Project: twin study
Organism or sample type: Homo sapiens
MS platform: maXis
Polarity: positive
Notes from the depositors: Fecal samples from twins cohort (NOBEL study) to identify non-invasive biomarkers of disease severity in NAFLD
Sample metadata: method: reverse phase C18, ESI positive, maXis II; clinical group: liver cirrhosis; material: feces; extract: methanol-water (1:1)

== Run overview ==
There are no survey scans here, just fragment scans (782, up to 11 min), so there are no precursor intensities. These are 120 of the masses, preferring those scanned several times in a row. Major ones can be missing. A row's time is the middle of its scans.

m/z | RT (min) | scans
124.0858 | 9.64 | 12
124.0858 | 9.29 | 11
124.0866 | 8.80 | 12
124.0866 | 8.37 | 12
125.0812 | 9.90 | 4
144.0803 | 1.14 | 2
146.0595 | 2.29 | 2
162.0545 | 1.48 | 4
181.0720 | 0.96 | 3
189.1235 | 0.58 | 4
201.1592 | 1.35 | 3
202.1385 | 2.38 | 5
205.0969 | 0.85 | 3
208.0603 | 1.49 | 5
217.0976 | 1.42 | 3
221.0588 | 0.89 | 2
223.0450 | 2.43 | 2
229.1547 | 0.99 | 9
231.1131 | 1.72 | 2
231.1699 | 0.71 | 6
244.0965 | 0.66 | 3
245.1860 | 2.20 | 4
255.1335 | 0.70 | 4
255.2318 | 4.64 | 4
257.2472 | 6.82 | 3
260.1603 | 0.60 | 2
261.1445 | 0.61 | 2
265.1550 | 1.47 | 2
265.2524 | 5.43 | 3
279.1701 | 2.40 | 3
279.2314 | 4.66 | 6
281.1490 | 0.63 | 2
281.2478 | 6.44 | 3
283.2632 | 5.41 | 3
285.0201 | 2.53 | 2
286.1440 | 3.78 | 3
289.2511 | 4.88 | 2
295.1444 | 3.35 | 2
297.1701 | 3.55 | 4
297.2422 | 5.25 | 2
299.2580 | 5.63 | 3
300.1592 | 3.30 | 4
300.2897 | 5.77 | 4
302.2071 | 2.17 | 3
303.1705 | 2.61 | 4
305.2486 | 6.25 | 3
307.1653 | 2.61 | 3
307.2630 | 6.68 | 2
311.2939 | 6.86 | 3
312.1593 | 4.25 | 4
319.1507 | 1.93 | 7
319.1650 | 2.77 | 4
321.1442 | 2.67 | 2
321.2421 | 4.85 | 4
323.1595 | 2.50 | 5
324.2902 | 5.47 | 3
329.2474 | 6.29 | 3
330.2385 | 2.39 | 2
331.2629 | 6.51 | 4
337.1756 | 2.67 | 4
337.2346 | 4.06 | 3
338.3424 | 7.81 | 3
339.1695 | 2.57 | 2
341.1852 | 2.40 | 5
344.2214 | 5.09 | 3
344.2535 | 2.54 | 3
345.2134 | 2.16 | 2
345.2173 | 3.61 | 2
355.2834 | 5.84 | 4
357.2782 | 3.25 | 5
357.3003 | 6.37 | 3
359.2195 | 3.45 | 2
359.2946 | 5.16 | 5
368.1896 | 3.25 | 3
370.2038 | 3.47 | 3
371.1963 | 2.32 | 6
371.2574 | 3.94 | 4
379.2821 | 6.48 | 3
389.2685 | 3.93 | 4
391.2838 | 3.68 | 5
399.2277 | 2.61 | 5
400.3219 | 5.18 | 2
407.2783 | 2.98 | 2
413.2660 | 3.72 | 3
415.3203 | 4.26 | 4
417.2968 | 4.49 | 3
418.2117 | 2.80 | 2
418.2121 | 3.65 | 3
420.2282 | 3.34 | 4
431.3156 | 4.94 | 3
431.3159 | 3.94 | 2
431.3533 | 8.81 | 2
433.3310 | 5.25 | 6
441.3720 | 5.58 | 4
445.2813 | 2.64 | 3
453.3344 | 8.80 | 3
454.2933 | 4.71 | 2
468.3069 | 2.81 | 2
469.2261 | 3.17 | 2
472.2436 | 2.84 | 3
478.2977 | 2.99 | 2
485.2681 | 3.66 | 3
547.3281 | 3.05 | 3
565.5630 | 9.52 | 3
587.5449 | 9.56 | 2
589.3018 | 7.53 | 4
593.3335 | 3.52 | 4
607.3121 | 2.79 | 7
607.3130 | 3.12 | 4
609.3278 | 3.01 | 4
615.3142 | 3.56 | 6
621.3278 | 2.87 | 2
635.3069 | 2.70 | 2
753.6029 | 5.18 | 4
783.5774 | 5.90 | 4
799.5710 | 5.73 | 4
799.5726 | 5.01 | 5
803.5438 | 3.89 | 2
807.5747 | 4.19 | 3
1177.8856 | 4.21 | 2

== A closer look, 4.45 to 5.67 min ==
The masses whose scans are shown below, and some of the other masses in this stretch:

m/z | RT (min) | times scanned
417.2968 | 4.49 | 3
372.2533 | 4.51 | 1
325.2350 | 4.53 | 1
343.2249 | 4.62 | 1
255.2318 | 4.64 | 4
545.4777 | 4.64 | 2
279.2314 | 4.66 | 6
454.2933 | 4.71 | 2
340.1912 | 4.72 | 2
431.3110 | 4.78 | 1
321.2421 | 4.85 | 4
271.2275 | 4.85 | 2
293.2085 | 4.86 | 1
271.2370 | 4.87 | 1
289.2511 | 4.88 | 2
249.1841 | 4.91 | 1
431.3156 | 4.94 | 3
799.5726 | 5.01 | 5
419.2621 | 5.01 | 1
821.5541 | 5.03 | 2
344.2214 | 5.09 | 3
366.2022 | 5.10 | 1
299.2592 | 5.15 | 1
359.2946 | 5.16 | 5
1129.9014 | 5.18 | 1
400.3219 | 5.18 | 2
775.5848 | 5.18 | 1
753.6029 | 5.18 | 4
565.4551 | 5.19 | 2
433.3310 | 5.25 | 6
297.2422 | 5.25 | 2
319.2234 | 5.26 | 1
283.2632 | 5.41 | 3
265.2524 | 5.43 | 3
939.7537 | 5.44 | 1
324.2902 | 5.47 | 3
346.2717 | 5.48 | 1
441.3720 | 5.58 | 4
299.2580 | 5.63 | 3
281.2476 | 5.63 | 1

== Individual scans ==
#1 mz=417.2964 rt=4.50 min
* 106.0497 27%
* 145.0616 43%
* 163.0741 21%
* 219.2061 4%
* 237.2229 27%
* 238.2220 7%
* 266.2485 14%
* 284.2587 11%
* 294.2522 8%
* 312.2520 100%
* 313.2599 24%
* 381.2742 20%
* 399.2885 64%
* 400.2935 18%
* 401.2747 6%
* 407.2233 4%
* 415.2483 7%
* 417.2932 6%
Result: C21H41N2O6+; most likely C21H40N2O6 as [M+H]+. No structure assigned. Likely class: Carboxylic acids and derivatives.
Ranked candidates for C21H40N2O6 [M+H]+: 20% CCCCCCCCCCCCCC(O)CC(=O)NCC(=O)NC(CO)C(=O)O (in silico); 4% CC(C)CCCCCCCCCCC(O)CC(=O)NCC(=O)NC(CO)C(=O)O (in silico); 76% not listed
Assigned peaks: m/z 106.0497 C3H8NO3+; m/z 163.0741 C10H11O2+; m/z 266.2485 C17H32NO+ loss of C4H9NO5; m/z 284.2587 C17H34NO2+ loss of C4H7NO4; m/z 312.2520 C18H34NO3+ loss of C3H7NO3; m/z 381.2742 C21H37N2O4+ loss of 2 H2O; m/z 417.2932 C21H41N2O6+ (precursor)

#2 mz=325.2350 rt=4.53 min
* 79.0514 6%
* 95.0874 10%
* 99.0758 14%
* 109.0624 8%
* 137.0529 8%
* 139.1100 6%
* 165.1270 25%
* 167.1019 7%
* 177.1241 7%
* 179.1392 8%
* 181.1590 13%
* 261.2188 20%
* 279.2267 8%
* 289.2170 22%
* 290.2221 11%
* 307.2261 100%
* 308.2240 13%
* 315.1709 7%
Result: Neutral losses: CH2O2 + H2O to 261.2188. Candidate ion formulas, none certain: C19H33O4+ 0.80. Top candidate: [M+H]+ of C19H32O4. If C19H33O4+: fragments: 307.2261 C19H31O3+, 289.2170 C19H29O2+, 261.2188 C18H29O+, 181.1590 C12H21O+, 165.1270 C11H17O+.

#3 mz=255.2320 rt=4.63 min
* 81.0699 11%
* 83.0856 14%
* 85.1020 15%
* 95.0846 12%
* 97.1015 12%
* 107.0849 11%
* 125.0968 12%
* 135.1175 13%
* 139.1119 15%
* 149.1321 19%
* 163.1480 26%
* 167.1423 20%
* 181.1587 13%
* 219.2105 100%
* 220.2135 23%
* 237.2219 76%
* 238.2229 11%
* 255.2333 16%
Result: Ion formula C16H31O2+; adduct and structure open.
Assigned peaks: m/z 81.0699 C6H9+ loss of C10H22O2; m/z 83.0856 C6H11+ loss of C10H20O2; m/z 95.0846 C7H11+ loss of C9H20O2; m/z 97.1015 C7H13+ loss of C9H18O2; m/z 107.0849 C8H11+; m/z 139.1119 C9H15O+ loss of C7H16O; m/z 167.1423 C11H19O+ loss of C5H12O; m/z 181.1587 C12H21O+ loss of C4H10O; m/z 219.2105 C16H27+ loss of 2 H2O; m/z 237.2219 C16H29O+ loss of H2O; m/z 255.2333 C16H31O2+ (precursor)

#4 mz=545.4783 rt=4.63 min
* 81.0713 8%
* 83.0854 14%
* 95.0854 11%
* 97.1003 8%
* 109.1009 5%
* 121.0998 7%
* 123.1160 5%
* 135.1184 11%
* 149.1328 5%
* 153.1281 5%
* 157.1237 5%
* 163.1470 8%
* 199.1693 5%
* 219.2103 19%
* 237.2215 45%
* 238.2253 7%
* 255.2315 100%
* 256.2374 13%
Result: Ion formula C32H65O6+; adduct and structure open.
Assigned peaks: m/z 83.0854 C6H11+; m/z 95.0854 C7H11+; m/z 97.1003 C7H13+; m/z 109.1009 C8H13+; m/z 121.0998 C9H13+; m/z 123.1160 C9H15+; m/z 149.1328 C11H17+; m/z 163.1470 C12H19+; m/z 199.1693 C12H23O2+; m/z 219.2103 C16H27+; m/z 237.2215 C16H29O+; m/z 255.2315 C16H31O2+

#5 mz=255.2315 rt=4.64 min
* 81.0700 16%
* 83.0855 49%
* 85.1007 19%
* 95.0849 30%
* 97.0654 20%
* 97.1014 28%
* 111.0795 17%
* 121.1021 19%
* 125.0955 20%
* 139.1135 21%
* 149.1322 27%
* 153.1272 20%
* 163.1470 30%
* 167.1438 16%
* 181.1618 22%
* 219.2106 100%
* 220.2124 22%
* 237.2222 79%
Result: Ion formula C16H31O2+; adduct and structure open.
Assigned peaks: m/z 81.0700 C6H9+ loss of C10H22O2; m/z 83.0855 C6H11+ loss of C10H20O2; m/z 85.1007 C6H13+ loss of C10H18O2; m/z 95.0849 C7H11+ loss of C9H20O2; m/z 97.0654 C6H9O+ loss of C10H22O; m/z 97.1014 C7H13+ loss of C9H18O2; m/z 111.0795 C7H11O+ loss of C9H20O; m/z 125.0955 C8H13O+ loss of C8H18O; m/z 153.1272 C10H17O+ loss of C6H14O; m/z 219.2106 C16H27+ loss of 2 H2O

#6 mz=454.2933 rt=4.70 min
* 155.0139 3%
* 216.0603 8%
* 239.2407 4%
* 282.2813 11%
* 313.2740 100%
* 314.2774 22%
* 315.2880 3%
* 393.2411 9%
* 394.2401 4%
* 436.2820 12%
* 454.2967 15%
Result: Lipid: LPE 16:0 (C21H44NO7P, [M+H]+).
Assigned peaks: m/z 313.2740 C19H37O3+ loss of C2H8NO4P; m/z 393.2411 C19H38O6P+ loss of C2H7NO; m/z 436.2820 C21H43NO6P+ loss of H2O

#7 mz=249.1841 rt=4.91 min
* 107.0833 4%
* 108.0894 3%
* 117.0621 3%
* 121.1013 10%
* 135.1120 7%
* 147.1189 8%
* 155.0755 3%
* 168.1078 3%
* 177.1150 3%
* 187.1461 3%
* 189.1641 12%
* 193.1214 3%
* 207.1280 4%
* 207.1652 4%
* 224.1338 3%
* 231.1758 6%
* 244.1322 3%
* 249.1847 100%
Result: Ion formula C16H25O2+; adduct and structure open.

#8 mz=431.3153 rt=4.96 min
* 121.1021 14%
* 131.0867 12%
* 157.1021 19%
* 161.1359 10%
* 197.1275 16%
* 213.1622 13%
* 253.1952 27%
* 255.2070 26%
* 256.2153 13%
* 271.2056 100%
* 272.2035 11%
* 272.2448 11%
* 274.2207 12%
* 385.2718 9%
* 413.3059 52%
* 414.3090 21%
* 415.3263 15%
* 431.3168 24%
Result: Ion formula C27H43O4+; adduct and structure open.
Assigned peaks: m/z 213.1622 C16H21+; m/z 253.1952 C19H25+ loss of C8H18O4; m/z 271.2056 C19H27O+ loss of C8H16O3; m/z 385.2718 C25H37O3+ loss of C2H6O; m/z 413.3059 C27H41O3+ loss of H2O; m/z 431.3168 C27H43O4+ (precursor)

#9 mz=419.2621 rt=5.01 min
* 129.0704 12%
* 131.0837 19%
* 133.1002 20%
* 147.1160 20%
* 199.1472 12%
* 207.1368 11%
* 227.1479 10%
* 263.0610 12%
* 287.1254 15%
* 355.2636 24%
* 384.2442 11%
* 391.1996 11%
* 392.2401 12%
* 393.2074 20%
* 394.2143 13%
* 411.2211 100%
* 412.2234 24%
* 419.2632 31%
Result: Low-mass fragments fit 147.1160 C11H15+, 133.1002 C10H13+, 129.0704 C10H9+.

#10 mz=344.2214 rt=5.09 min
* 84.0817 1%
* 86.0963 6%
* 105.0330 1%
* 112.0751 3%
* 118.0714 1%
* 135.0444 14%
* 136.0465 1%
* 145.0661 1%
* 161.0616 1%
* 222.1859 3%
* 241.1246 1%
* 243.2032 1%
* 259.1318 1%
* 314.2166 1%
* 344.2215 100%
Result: Neutral formula C21H29NO3 ([M+H]+); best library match Piperolein B, SMILES C(CC=Cc1ccc2c(c1)OCO2)CCCCC(=O)N1CCCCC1. Regioisomers cannot be ruled out by MS2.
Assigned peaks: m/z 86.0963 C5H12N+ (*N1CCCCC1); m/z 112.0751 C6H10NO+ (*C(=O)N1CCCCC1); m/z 135.0444 C8H7O2+; m/z 222.1859 C14H24NO+ (*C=CCCCCCCC(=O)N1CCCCC1); m/z 259.1318 C16H19O3+ (*C(=O)CCCCCCC=Cc1ccc2c(c1)OCO2); m/z 344.2215 C21H30NO3+ (precursor)

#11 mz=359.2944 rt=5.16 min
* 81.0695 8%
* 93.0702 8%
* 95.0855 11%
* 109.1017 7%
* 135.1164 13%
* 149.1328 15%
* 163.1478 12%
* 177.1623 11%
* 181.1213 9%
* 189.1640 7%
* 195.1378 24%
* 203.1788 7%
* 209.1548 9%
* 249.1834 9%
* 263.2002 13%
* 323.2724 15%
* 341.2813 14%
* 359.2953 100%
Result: Ion formula C24H39O2+; adduct and structure open. Likely class: Steroids and steroid derivatives. Possibly formed in the source.
Assigned peaks: m/z 81.0695 C6H9+; m/z 93.0702 C7H9+; m/z 95.0855 C7H11+; m/z 109.1017 C8H13+; m/z 135.1164 C10H15+; m/z 149.1328 C11H17+; m/z 163.1478 C12H19+ loss of C12H20O2; m/z 177.1623 C13H21+ loss of C11H18O2; m/z 181.1213 C11H17O2+ loss of C13H22; m/z 189.1640 C14H21+ loss of C10H18O2; m/z 195.1378 C12H19O2+ loss of C12H20; m/z 203.1788 C15H23+ loss of C9H16O2; m/z 249.1834 C16H25O2+ loss of C8H14; m/z 263.2002 C17H27O2+ loss of C7H12; m/z 323.2724 C24H35+ loss of 2 H2O; m/z 341.2813 C24H37O+ loss of H2O; m/z 359.2953 C24H39O2+ (precursor)

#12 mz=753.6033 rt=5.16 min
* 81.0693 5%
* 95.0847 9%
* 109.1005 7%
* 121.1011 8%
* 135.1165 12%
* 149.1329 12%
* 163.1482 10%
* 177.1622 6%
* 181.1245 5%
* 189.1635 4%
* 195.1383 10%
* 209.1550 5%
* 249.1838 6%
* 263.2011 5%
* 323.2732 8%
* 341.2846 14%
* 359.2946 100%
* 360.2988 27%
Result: Ion formula C48H81O6+; adduct and structure open. Likely class: Steroids and steroid derivatives.
Assigned peaks: m/z 81.0693 C6H9+; m/z 95.0847 C7H11+; m/z 109.1005 C8H13+; m/z 121.1011 C9H13+; m/z 135.1165 C10H15+; m/z 149.1329 C11H17+; m/z 163.1482 C12H19+; m/z 177.1622 C13H21+; m/z 189.1635 C14H21+; m/z 195.1383 C12H19O2+; m/z 249.1838 C16H25O2+; m/z 263.2011 C17H27O2+; m/z 323.2732 C24H35+; m/z 341.2846 C24H37O+; m/z 359.2946 C24H39O2+

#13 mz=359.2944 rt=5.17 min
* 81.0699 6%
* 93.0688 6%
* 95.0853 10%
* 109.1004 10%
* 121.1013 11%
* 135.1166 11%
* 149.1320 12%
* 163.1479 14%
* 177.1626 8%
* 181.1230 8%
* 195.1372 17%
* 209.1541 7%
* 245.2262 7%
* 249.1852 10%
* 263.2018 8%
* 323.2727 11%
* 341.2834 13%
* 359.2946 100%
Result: Ion formula C24H39O2+; adduct and structure open. Likely class: Steroids and steroid derivatives. Possibly formed in the source.
Assigned peaks: m/z 81.0699 C6H9+; m/z 93.0688 C7H9+; m/z 95.0853 C7H11+; m/z 109.1004 C8H13+; m/z 121.1013 C9H13+; m/z 135.1166 C10H15+; m/z 149.1320 C11H17+; m/z 163.1479 C12H19+ loss of C12H20O2; m/z 177.1626 C13H21+ loss of C11H18O2; m/z 195.1372 C12H19O2+ loss of C12H20; m/z 209.1541 C13H21O2+ loss of C11H18; m/z 245.2262 C18H29+ loss of C6H10O2; m/z 249.1852 C16H25O2+ loss of C8H14; m/z 323.2727 C24H35+ loss of 2 H2O; m/z 341.2834 C24H37O+ loss of H2O; m/z 359.2946 C24H39O2+ (precursor)

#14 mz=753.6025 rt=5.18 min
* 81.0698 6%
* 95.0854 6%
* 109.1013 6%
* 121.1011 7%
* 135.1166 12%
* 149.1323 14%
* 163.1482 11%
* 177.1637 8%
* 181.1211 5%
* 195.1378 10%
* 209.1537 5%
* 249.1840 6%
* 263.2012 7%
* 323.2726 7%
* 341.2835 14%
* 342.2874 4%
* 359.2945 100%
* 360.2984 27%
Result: Ion formula C48H81O6+; adduct and structure open.
Assigned peaks: m/z 81.0698 C6H9+; m/z 95.0854 C7H11+; m/z 109.1013 C8H13+; m/z 121.1011 C9H13+; m/z 135.1166 C10H15+; m/z 149.1323 C11H17+; m/z 163.1482 C12H19+; m/z 177.1637 C13H21+; m/z 181.1211 C11H17O2+; m/z 195.1378 C12H19O2+; m/z 209.1537 C13H21O2+; m/z 249.1840 C16H25O2+; m/z 263.2012 C17H27O2+; m/z 323.2726 C24H35+; m/z 341.2835 C24H37O+; m/z 359.2945 C24H39O2+

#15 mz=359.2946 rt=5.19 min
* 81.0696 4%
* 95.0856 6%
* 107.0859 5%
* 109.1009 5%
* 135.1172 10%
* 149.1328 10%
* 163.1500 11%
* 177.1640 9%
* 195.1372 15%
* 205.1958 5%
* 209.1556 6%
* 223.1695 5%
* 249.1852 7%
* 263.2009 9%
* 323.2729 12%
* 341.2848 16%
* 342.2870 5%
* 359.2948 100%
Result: Ion formula C24H39O2+; adduct and structure open. Possibly formed in the source.
Assigned peaks: m/z 81.0696 C6H9+; m/z 95.0856 C7H11+; m/z 107.0859 C8H11+; m/z 109.1009 C8H13+; m/z 135.1172 C10H15+; m/z 149.1328 C11H17+; m/z 177.1640 C13H21+ loss of C11H18O2; m/z 195.1372 C12H19O2+ loss of C12H20; m/z 223.1695 C14H23O2+ loss of C10H16; m/z 249.1852 C16H25O2+ loss of C8H14; m/z 263.2009 C17H27O2+ loss of C7H12; m/z 323.2729 C24H35+ loss of 2 H2O; m/z 341.2848 C24H37O+ loss of H2O; m/z 359.2948 C24H39O2+ (precursor)

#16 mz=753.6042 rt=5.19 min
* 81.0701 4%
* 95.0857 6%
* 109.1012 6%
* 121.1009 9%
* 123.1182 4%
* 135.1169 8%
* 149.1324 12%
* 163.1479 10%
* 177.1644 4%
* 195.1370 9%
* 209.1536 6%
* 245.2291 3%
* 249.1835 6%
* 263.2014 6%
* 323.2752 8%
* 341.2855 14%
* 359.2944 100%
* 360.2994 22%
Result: Ion formula C48H81O6+; adduct and structure open.
Assigned peaks: m/z 81.0701 C6H9+; m/z 95.0857 C7H11+; m/z 109.1012 C8H13+; m/z 121.1009 C9H13+; m/z 135.1169 C10H15+; m/z 149.1324 C11H17+; m/z 163.1479 C12H19+; m/z 195.1370 C12H19O2+; m/z 209.1536 C13H21O2+; m/z 249.1835 C16H25O2+; m/z 359.2944 C24H39O2+

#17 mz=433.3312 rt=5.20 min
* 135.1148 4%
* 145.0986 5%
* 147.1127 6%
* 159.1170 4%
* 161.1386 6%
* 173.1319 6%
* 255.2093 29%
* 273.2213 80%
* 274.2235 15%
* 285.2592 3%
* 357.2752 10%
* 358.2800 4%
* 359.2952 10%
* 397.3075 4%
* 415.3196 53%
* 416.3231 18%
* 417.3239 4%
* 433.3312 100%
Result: C27H45O4+; most likely C27H44O4 as [M+H]+. No structure assigned.
Assigned peaks: m/z 159.1170 C12H15+; m/z 173.1319 C13H17+; m/z 255.2093 C19H27+ loss of C8H18O4; m/z 273.2213 C19H29O+ loss of C8H16O3; m/z 357.2752 C24H37O2+ loss of C3H8O2; m/z 359.2952 C24H39O2+ loss of C3H6O2; m/z 397.3075 C27H41O2+ loss of 2 H2O; m/z 415.3196 C27H43O3+ loss of H2O; m/z 433.3312 C27H45O4+ (precursor)

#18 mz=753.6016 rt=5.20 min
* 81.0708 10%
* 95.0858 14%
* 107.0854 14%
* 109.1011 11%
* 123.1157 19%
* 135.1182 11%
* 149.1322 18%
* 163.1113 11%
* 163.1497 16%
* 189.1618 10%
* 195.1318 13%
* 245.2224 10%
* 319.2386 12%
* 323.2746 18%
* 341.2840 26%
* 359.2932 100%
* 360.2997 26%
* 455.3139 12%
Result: Ion formula C48H81O6+; adduct and structure open.
Assigned peaks: m/z 95.0858 C7H11+; m/z 107.0854 C8H11+; m/z 109.1011 C8H13+; m/z 123.1157 C9H15+; m/z 149.1322 C11H17+; m/z 163.1113 C11H15O+; m/z 341.2840 C24H37O+; m/z 359.2932 C24H39O2+; m/z 360.2997 C24H40O2+•; m/z 455.3139 C29H43O4+

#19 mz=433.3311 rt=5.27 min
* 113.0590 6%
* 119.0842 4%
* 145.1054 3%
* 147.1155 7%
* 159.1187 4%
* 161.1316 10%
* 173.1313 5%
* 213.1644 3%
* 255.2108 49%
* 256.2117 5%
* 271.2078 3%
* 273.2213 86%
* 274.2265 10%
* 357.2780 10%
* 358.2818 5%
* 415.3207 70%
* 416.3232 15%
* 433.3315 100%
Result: Ion formula C27H45O4+; adduct and structure open.
Assigned peaks: m/z 113.0590 C6H9O2+; m/z 119.0842 C9H11+; m/z 147.1155 C11H15+; m/z 161.1316 C12H17+; m/z 173.1313 C13H17+; m/z 213.1644 C16H21+; m/z 255.2108 C19H27+ loss of C8H18O4; m/z 273.2213 C19H29O+ loss of C8H16O3; m/z 357.2780 C24H37O2+ loss of C3H8O2; m/z 415.3207 C27H43O3+ loss of H2O; m/z 433.3315 C27H45O4+ (precursor)

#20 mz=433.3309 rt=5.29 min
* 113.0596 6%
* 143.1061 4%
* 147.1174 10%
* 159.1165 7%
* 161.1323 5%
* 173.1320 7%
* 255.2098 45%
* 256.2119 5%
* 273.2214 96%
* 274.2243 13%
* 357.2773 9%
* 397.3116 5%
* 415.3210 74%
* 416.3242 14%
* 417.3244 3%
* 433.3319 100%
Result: Ion formula C27H45O4+; adduct and structure open.
Assigned peaks: m/z 113.0596 C6H9O2+; m/z 143.1061 C8H15O2+; m/z 159.1165 C12H15+; m/z 161.1323 C12H17+; m/z 173.1320 C13H17+; m/z 255.2098 C19H27+ loss of C8H18O4; m/z 273.2214 C19H29O+ loss of C8H16O3; m/z 357.2773 C24H37O2+ loss of C3H8O2; m/z 415.3210 C27H43O3+ loss of H2O; m/z 433.3319 C27H45O4+ (precursor)

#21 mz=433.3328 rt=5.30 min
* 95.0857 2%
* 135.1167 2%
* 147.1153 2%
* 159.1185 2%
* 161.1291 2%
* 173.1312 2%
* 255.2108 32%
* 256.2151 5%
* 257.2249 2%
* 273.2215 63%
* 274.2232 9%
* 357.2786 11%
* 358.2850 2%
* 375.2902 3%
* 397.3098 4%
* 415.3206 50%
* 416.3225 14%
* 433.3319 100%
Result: C27H45O4+; most likely C27H44O4 as [M+H]+. No structure assigned.
Assigned peaks: m/z 255.2108 C19H27+ loss of C8H18O4; m/z 273.2215 C19H29O+ loss of C8H16O3; m/z 357.2786 C24H37O2+ loss of C3H8O2; m/z 375.2902 C24H39O3+ loss of C3H6O; m/z 397.3098 C27H41O2+ loss of 2 H2O; m/z 415.3206 C27H43O3+ loss of H2O; m/z 433.3319 C27H45O4+ (precursor)

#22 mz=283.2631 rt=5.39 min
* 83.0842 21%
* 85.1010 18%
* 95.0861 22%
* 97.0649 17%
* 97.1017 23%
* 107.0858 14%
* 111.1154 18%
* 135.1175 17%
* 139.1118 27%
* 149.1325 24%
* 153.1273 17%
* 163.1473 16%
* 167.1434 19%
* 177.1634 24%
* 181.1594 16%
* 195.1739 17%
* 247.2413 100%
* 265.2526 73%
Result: Ion formula C18H35O2+; adduct and structure open.
Assigned peaks: m/z 83.0842 C6H11+; m/z 85.1010 C6H13+ loss of C12H22O2; m/z 95.0861 C7H11+ loss of C11H24O2; m/z 97.0649 C6H9O+ loss of C12H26O; m/z 97.1017 C7H13+ loss of C11H22O2; m/z 107.0858 C8H11+; m/z 111.1154 C8H15+ loss of C10H20O2; m/z 139.1118 C9H15O+ loss of C9H20O; m/z 149.1325 C11H17+; m/z 153.1273 C10H17O+ loss of C8H18O; m/z 167.1434 C11H19O+ loss of C7H16O; m/z 195.1739 C13H23O+ loss of C5H12O; m/z 247.2413 C18H31+ loss of 2 H2O; m/z 265.2526 C18H33O+ loss of H2O

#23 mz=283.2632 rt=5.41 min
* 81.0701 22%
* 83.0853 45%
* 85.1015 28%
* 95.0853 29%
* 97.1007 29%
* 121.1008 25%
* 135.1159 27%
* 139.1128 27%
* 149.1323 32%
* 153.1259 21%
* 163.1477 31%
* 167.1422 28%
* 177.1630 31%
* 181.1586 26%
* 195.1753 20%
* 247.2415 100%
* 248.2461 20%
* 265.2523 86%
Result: Ion formula C18H35O2+; adduct and structure open.
Assigned peaks: m/z 81.0701 C6H9+; m/z 83.0853 C6H11+; m/z 85.1015 C6H13+ loss of C12H22O2; m/z 95.0853 C7H11+ loss of C11H24O2; m/z 97.1007 C7H13+ loss of C11H22O2; m/z 121.1008 C9H13+; m/z 135.1159 C10H15+; m/z 149.1323 C11H17+; m/z 153.1259 C10H17O+ loss of C8H18O; m/z 167.1422 C11H19O+ loss of C7H16O; m/z 181.1586 C12H21O+ loss of C6H14O; m/z 247.2415 C18H31+ loss of 2 H2O; m/z 265.2523 C18H33O+ loss of H2O

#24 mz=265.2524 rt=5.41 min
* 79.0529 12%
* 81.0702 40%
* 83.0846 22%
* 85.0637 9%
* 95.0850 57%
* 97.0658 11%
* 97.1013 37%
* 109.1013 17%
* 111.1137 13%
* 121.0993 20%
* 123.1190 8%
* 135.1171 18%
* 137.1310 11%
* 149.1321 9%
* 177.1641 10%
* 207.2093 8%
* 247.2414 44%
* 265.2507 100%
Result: Ion formula C18H33O+; adduct and structure open. Likely class: Fatty Acyls.
Assigned peaks: m/z 79.0529 C6H7+ loss of C12H26O; m/z 81.0702 C6H9+ loss of C12H24O; m/z 83.0846 C6H11+ loss of C12H22O; m/z 85.0637 C5H9O+ loss of C13H24; m/z 95.0850 C7H11+ loss of C11H22O; m/z 97.1013 C7H13+ loss of C11H20O; m/z 109.1013 C8H13+ loss of C10H20O; m/z 135.1171 C10H15+ loss of C8H18O; m/z 137.1310 C10H17+ loss of C8H16O; m/z 149.1321 C11H17+ loss of C7H16O; m/z 177.1641 C13H21+ loss of C5H12O; m/z 207.2093 C15H27+ loss of C3H6O; m/z 247.2414 C18H31+ loss of H2O; m/z 265.2507 C18H33O+ (precursor)

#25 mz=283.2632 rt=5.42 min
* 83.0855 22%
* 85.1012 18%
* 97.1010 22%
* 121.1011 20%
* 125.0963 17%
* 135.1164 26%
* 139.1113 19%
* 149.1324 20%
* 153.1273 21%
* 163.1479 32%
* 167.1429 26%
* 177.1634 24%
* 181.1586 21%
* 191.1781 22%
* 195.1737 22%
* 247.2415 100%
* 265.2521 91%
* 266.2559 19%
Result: Ion formula C18H35O2+; adduct and structure open.
Assigned peaks: m/z 83.0855 C6H11+; m/z 85.1012 C6H13+ loss of C12H22O2; m/z 97.1010 C7H13+ loss of C11H22O2; m/z 121.1011 C9H13+; m/z 125.0963 C8H13O+ loss of C10H22O; m/z 135.1164 C10H15+; m/z 139.1113 C9H15O+ loss of C9H20O; m/z 149.1324 C11H17+; m/z 153.1273 C10H17O+ loss of C8H18O; m/z 167.1429 C11H19O+ loss of C7H16O; m/z 181.1586 C12H21O+ loss of C6H14O; m/z 195.1737 C13H23O+ loss of C5H12O; m/z 247.2415 C18H31+ loss of 2 H2O; m/z 265.2521 C18H33O+ loss of H2O

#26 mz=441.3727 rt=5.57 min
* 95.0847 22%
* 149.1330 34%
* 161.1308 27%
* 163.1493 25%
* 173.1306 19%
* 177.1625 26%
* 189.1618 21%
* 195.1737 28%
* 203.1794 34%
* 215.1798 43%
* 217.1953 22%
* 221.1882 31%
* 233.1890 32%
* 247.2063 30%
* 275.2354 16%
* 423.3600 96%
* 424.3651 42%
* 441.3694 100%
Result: Ion formula C30H49O2+; adduct and structure open.
Assigned peaks: m/z 95.0847 C7H11+; m/z 149.1330 C11H17+; m/z 177.1625 C13H21+; m/z 195.1737 C13H23O+; m/z 203.1794 C15H23+; m/z 215.1798 C16H23+; m/z 217.1953 C16H25+; m/z 221.1882 C15H25O+; m/z 233.1890 C16H25O+; m/z 247.2063 C17H27O+ loss of C13H22O; m/z 275.2354 C19H31O+ loss of C11H18O; m/z 423.3600 C30H47O+ loss of H2O; m/z 441.3694 C30H49O2+ (precursor)

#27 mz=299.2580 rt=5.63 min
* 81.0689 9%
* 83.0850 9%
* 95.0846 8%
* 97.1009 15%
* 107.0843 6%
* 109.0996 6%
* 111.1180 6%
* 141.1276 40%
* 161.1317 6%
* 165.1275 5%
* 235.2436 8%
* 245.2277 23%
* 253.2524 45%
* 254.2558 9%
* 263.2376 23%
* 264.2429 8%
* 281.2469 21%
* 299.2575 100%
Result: Ion formula C18H35O3+; adduct and structure open. Likely class: Fatty Acyls.
Assigned peaks: m/z 81.0689 C6H9+; m/z 83.0850 C6H11+; m/z 95.0846 C7H11+; m/z 97.1009 C7H13+; m/z 107.0843 C8H11+; m/z 141.1276 C9H17O+ loss of C9H18O2; m/z 161.1317 C12H17+; m/z 253.2524 C17H33O+ loss of CH2O2; m/z 263.2376 C18H31O+ loss of 2 H2O; m/z 281.2469 C18H33O2+ loss of H2O; m/z 299.2575 C18H35O3+ (precursor)

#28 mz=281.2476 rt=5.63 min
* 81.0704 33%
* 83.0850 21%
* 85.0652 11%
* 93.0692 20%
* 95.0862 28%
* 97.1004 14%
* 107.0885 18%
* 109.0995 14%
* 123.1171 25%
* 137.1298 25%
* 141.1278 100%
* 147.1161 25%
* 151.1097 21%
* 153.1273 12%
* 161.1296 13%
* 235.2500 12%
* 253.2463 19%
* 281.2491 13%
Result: Ion formula C18H33O2+; adduct and structure open.
Assigned peaks: m/z 81.0704 C6H9+; m/z 83.0850 C6H11+ loss of C12H22O2; m/z 85.0652 C5H9O+ loss of C13H24O; m/z 93.0692 C7H9+ loss of C11H24O2; m/z 95.0862 C7H11+ loss of C11H22O2; m/z 97.1004 C7H13+ loss of C11H20O2; m/z 123.1171 C9H15+ loss of C9H18O2; m/z 141.1278 C9H17O+ loss of C9H16O; m/z 147.1161 C11H15+; m/z 153.1273 C10H17O+ loss of C8H16O; m/z 281.2491 C18H33O2+ (precursor)

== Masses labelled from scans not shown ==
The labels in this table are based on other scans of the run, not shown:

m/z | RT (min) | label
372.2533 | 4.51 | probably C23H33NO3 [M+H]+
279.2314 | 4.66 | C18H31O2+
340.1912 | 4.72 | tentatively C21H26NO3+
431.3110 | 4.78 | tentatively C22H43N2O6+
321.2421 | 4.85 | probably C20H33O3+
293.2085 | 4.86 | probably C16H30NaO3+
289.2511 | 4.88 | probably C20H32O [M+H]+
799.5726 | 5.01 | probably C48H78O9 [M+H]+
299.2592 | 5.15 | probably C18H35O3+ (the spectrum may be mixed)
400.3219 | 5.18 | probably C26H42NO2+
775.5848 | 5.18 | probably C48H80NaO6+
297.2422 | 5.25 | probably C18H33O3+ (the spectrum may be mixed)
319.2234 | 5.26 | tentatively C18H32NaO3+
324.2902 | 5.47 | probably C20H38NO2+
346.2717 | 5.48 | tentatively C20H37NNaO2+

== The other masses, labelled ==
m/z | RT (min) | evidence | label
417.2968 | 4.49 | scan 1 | probably C21H40N2O6 [M+H]+
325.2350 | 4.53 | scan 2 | unlabelled
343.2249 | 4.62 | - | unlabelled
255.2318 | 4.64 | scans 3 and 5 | C16H31O2+
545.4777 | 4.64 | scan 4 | C32H65O6+
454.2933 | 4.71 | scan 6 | LPE 16:0, C21H44NO7P [M+H]+
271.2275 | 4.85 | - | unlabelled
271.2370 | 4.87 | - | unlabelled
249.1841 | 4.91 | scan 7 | probably C16H25O2+
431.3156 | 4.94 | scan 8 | C27H43O4+
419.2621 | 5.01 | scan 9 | unlabelled
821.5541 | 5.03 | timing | probably [M+Na]+ of the molecule that gives 799.5726 (C48H78O9)
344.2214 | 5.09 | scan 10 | putatively Piperolein B, C21H29NO3 [M+H]+
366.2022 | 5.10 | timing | probably [M+Na]+ of the molecule that gives 344.2214 (putatively Piperolein B)
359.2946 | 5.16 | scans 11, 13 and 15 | C24H39O2+
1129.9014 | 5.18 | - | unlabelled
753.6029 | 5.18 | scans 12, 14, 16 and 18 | C48H81O6+
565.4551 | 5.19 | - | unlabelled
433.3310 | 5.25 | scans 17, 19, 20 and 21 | probably C27H44O4 [M+H]+
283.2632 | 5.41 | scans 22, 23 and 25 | C18H35O2+
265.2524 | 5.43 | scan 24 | C18H33O+
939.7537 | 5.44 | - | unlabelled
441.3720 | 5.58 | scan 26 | C30H49O2+
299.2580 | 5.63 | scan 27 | C18H35O3+
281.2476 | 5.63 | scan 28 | C18H33O2+

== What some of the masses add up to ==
- At 5.01 min, 2 masses probably come from one molecule, C48H78O9: 799.5726 [M+H]+ and 821.5541 [M+Na]+.
- At 5.09 min, 2 masses probably come from one molecule, putatively Piperolein B (C21H29NO3): 344.2214 [M+H]+ and 366.2022 [M+Na]+.